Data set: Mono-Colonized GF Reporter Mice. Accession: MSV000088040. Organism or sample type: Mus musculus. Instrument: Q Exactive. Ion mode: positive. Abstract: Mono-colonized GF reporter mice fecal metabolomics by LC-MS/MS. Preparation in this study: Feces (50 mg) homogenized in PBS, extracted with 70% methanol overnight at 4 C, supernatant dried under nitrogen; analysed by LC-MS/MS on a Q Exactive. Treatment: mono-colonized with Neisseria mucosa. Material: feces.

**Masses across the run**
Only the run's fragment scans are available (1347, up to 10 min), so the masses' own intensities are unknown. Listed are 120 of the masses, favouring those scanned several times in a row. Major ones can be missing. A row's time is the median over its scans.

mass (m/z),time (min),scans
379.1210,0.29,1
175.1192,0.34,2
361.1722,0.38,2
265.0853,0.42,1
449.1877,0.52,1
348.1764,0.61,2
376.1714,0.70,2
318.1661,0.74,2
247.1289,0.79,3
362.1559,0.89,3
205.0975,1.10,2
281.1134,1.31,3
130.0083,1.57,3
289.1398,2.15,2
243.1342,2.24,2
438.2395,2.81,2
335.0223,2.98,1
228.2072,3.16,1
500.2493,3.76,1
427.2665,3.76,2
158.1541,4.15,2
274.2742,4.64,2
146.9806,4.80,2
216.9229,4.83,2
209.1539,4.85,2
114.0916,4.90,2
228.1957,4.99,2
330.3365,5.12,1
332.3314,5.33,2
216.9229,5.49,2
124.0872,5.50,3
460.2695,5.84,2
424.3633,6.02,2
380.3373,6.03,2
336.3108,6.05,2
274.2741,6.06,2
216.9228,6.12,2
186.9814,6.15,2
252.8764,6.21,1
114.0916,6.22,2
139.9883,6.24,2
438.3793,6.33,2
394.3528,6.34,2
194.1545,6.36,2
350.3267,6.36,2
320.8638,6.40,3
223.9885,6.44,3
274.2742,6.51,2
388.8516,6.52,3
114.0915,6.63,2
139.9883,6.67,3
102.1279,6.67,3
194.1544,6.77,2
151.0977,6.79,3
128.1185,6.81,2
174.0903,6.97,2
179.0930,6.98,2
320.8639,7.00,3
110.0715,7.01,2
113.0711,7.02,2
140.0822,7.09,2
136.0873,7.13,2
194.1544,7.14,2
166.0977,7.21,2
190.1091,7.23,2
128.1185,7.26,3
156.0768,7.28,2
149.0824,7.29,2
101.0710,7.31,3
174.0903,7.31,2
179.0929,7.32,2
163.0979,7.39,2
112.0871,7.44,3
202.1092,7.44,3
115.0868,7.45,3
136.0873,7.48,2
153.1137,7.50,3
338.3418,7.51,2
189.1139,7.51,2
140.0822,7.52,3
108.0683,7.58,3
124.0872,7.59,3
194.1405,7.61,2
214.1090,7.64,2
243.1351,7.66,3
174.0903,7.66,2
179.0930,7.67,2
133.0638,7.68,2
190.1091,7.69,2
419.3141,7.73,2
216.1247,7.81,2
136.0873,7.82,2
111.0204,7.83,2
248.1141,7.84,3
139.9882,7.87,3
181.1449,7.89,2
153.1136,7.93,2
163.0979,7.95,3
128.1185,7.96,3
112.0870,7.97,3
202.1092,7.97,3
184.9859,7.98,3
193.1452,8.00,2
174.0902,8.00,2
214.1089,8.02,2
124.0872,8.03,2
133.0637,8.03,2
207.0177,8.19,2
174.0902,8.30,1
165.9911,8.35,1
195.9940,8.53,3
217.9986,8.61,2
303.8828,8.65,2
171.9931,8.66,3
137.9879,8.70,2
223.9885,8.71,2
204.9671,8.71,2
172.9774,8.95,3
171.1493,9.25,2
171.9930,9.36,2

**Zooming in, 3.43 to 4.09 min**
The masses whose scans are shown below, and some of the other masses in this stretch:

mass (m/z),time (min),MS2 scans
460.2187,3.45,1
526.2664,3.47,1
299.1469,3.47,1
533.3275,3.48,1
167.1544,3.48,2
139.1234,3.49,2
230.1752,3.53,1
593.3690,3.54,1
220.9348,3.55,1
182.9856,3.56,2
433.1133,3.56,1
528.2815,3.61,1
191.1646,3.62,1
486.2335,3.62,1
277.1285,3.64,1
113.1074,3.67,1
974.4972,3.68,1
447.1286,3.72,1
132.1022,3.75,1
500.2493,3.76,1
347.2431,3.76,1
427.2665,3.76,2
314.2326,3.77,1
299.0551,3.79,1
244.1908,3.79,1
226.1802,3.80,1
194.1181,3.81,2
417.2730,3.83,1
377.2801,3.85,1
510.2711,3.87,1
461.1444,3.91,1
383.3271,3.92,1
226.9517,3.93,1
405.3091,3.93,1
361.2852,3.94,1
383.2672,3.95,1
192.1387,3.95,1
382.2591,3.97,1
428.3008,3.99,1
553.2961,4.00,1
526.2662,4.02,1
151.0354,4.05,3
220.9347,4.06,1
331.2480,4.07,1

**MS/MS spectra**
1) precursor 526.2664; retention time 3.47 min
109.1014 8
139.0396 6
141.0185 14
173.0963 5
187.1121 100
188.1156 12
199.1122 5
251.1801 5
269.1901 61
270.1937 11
Small ions: 139.0396 C7H7O3+, 109.1014 C8H13+.

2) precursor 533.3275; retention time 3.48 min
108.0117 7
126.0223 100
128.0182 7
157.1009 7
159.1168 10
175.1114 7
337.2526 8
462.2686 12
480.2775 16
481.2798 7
Likely taurohyocholic acid, CC(CCC(=O)NCCS(=O)(=O)O)C1CCC2C3C(O)C(O)C4CC(O)CCC4(C)C3CCC12C or a close isomer (C26H45NO7S, [M+NH4]+).
Assigned peaks: 108.0117 C2H6NO2S+ | 126.0223 C2H8NO3S+ | 128.0182 CH6NO6+ | 157.1009 C12H13+ | 159.1168 C12H15+ | 175.1114 C12H15O+ | 462.2686 C26H40NO4S+ | 480.2775 C26H42NO5S+ (loss of 2 H2O + NH3)
Chance of each structure for C26H45NO7S [M+NH4]+: taurohyocholic acid, CC(CCC(=O)NCCS(=O)(=O)O)C1CCC2C3C(O)C(O)C4CC(O)CCC4(C)C3CCC12C: 41% | CC(CCC(=O)NCCS(=O)(=O)O)C1CCC2C3(O)CCC4CC(O)CCC4(C)C3CC(O)C12C: 10% | CC(CCC(=O)NCCS(=O)(=O)O)C1CCC2(O)C3C(O)CC4CC(O)CCC4(C)C3CCC12C: 10% | CC(CCC(=O)NCCS(=O)(=O)O)C1CCC2C3C(O)CC4CC(O)CCC4(C)C3(O)CCC12C: 4% | something else: 35%

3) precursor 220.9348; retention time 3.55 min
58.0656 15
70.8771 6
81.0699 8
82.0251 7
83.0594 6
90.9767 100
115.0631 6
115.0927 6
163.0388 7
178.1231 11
Reads as inorganic or metal-containing ion.

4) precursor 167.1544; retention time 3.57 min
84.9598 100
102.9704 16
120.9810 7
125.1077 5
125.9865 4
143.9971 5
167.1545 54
Best ion formula, uncertain: C10H19N2+. The call may need more than this one scan. Much of the strong signal is not assigned to this ion.

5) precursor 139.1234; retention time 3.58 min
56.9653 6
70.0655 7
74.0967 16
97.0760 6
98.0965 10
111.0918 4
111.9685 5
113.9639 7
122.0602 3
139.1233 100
Best ion formula, uncertain: C8H15N2+. This scan alone may not settle the call.
Assigned peaks: 70.0655 C4H8N+ (loss of C4H7N) | 74.0967 C4H12N+ (loss of C4H3N) | 97.0760 C5H9N2+ (loss of C3H6) | 98.0965 C6H12N+ (loss of C2H3N) | 111.0918 C6H11N2+ (loss of C2H4) | 139.1233 C8H15N2+ precursor

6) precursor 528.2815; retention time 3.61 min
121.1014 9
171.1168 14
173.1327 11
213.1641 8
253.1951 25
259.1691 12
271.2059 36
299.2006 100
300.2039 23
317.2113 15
C26H42NO10+; most likely C26H38O10 as [M+NH4]+. No structure assigned.
Assigned peaks: 121.1014 C9H13+ | 171.1168 C13H15+ | 173.1327 C13H17+ | 213.1641 C16H21+ | 253.1951 C19H25+ | 259.1691 C17H23O2+ | 271.2059 C19H27O+ | 299.2006 C20H27O2+ | 317.2113 C20H29O3+

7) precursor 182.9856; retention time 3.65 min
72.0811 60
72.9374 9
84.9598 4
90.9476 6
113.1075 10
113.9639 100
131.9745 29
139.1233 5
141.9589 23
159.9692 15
Probably not a sample metabolite as such: iron adduct ion, FeC5H7N2O2+.

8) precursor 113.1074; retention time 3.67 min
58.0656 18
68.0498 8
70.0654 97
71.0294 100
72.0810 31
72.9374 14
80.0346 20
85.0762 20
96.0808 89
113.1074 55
Composition C6H13N2+; not identified further.
Assigned peaks: 58.0656 C3H8N+ (loss of C3H5N) | 68.0498 C4H6N+ (loss of C2H7N) | 70.0654 C4H8N+ (loss of C2H5N) | 72.0810 C4H10N+ (loss of C2H3N) | 85.0762 C4H9N2+ (loss of C2H4) | 96.0808 C6H10N+ (loss of NH3) | 113.1074 C6H13N2+ precursor

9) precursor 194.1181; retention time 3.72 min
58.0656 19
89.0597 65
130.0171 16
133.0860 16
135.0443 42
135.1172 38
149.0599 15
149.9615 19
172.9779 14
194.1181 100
Best ion formula, uncertain: C11H16NO2+. This scan alone may not settle the call.
Assigned peaks: 58.0656 C3H8N+ | 135.0443 C8H7O2+ (loss of C3H9N) | 135.1172 C10H15+ (loss of CHNO2) | 149.0599 C9H9O2+ (loss of C2H7N) | 194.1181 C11H16NO2+ precursor
Chance of each structure: (3-carboxyphenyl)methyl-trimethylazanium, C[N+](C)(C)Cc1cccc(C(=O)O)c1 as [M]+: 24% | (4-carboxyphenyl)methyl-trimethylazanium, C[N+](C)(C)Cc1ccc(C(=O)O)cc1 as [M]+: 13% | 1,3-Benzodioxolylbutanamine, CCC(N)Cc1ccc2c(c1)OCO2 as [M+H]+: 5% | something else: 58%

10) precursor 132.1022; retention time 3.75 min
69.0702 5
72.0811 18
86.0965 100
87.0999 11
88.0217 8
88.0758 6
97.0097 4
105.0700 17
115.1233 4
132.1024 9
[M+H]+ of C6H13NO2; a weak lead is Leucine, CC(C)CC(N)C(=O)O or something close to it. Class: Carboxylic acids and derivatives.
Assigned peaks: 69.0702 C5H9+ (loss of CH5NO2) | 72.0811 C4H10N+ (loss of C2H4O2) | 86.0965 C5H12N+ (loss of CH2O2) | 88.0758 C4H10NO+ (loss of C2H4O) | 132.1024 C6H14NO2+ precursor

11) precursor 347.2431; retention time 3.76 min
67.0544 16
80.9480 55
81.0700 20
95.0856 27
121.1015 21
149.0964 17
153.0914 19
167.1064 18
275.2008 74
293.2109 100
C18H35O6+; most likely C18H34O6 as [M+H]+. No structure assigned.
Assigned peaks: 67.0544 C5H7+ | 81.0700 C6H9+ | 95.0856 C7H11+ | 121.1015 C9H13+ | 149.0964 C10H13O+ | 153.0914 C9H13O2+ | 167.1064 C10H15O2+ | 275.2008 C18H27O2+ | 293.2109 C18H29O3+ (loss of 3 H2O)

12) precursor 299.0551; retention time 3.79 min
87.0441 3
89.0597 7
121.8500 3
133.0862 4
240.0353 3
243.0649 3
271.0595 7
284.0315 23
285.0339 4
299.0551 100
Composition C16H11O6+; not identified further.

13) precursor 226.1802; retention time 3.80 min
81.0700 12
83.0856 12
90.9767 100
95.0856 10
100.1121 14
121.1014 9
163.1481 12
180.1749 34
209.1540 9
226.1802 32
Best ion formula, uncertain: C13H24NO2+.

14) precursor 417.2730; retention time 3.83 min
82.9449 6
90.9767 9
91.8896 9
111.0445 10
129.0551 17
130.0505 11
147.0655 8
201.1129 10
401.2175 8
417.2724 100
Composition C22H38N2NaO4+; not identified further. This ion alone may not settle the call.

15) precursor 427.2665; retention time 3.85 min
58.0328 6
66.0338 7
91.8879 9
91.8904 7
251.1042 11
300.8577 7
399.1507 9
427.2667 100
Composition C21H40NaO7+; not identified further. This ion alone may not settle the call.

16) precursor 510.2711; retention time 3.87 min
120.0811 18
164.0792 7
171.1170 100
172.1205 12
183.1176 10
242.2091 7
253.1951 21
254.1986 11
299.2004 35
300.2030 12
Best ion formula, uncertain: C26H40NO9+.
Assigned peaks: 171.1170 C13H15+ | 183.1176 C14H15+ | 253.1951 C19H25+ | 299.2004 C20H27O2+

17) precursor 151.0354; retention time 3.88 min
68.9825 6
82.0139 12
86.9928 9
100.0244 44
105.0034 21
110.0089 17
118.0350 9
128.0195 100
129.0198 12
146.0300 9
Probably not a sample metabolite as such: magnesium adduct ion, MgC5H7N2O2+.

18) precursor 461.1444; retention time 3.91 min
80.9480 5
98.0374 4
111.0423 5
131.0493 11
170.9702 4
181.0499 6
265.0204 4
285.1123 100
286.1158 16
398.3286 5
C23H25O10+; most likely C23H24O10 as [M+H]+. No structure assigned. This scan alone may not settle the call.
Assigned peaks: 131.0493 C9H7O+ | 181.0499 C9H9O4+ | 265.0204 C8H9O10+ | 285.1123 C17H17O4+

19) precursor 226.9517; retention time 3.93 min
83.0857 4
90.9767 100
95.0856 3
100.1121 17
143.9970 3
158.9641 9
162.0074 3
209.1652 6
Reads as salt cluster ion.

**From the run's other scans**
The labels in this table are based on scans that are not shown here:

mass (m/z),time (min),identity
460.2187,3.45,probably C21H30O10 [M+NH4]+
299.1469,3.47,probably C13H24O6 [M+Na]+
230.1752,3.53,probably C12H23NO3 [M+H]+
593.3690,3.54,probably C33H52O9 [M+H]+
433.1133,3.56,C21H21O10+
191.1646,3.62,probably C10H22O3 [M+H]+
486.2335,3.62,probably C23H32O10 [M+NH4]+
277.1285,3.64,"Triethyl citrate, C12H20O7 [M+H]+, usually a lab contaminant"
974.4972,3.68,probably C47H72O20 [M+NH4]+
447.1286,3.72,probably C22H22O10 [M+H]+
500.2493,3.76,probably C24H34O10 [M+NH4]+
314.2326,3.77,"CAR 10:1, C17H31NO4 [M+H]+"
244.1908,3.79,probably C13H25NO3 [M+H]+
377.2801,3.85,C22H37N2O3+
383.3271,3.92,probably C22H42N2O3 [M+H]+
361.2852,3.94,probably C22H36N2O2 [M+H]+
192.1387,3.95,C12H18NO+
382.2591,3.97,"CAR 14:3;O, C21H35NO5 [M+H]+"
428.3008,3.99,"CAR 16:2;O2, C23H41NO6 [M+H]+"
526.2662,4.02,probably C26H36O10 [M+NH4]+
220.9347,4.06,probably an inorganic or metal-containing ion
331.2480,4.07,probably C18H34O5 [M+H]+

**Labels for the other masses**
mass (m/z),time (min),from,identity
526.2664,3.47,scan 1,unassigned
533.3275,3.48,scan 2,"likely taurohyocholic acid or an isomer, C26H45NO7S [M+NH4]+"
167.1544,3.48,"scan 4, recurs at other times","tentatively C10H19N2+ (the spectrum may be mixed) (perhaps background, or a peak's tail)"
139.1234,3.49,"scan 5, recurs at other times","tentatively C8H15N2+ (perhaps background, or a peak's tail)"
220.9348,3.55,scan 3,probably an inorganic or metal-containing ion
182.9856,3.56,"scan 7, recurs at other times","probably an iron adduct ion (perhaps background, or a peak's tail)"
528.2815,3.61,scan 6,probably C26H38O10 [M+NH4]+
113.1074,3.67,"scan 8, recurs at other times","C6H13N2+ (perhaps background, or a peak's tail)"
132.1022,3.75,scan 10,"tentatively Leucine or an isomer, C6H13NO2 [M+H]+"
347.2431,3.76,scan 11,probably C18H34O6 [M+H]+
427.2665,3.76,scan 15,probably C21H40NaO7+
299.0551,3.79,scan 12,probably C16H11O6+
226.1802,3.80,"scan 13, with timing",probably [M+H-H2O]+ of the molecule that gives 244.1908 (C13H25NO3)
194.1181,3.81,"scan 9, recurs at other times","tentatively C11H16NO2+ (perhaps background, or a peak's tail)"
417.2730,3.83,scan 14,probably C22H38N2NaO4+
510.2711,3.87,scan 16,tentatively C26H40NO9+
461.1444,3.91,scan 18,probably C23H24O10 [M+H]+
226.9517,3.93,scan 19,probably a salt cluster ion
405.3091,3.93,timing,probably [M+Na]+ of the molecule that gives 383.3271 (C22H42N2O3)
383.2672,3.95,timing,probably [M+Na]+ of the molecule that gives 361.2852 (C22H36N2O2)
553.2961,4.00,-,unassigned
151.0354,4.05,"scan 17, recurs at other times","probably a magnesium adduct ion (perhaps background, or a peak's tail)"

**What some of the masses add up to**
- At 3.79 min, 2 masses probably come from one molecule, C13H25NO3: 244.1908 [M+H]+ and 226.1802 [M+H-H2O]+.
- At 3.92 min, 2 masses probably come from one molecule, C22H42N2O3: 383.3271 [M+H]+ and 405.3091 [M+Na]+.
- At 3.94 min, 2 masses probably come from one molecule, C22H36N2O2: 361.2852 [M+H]+ and 383.2672 [M+Na]+.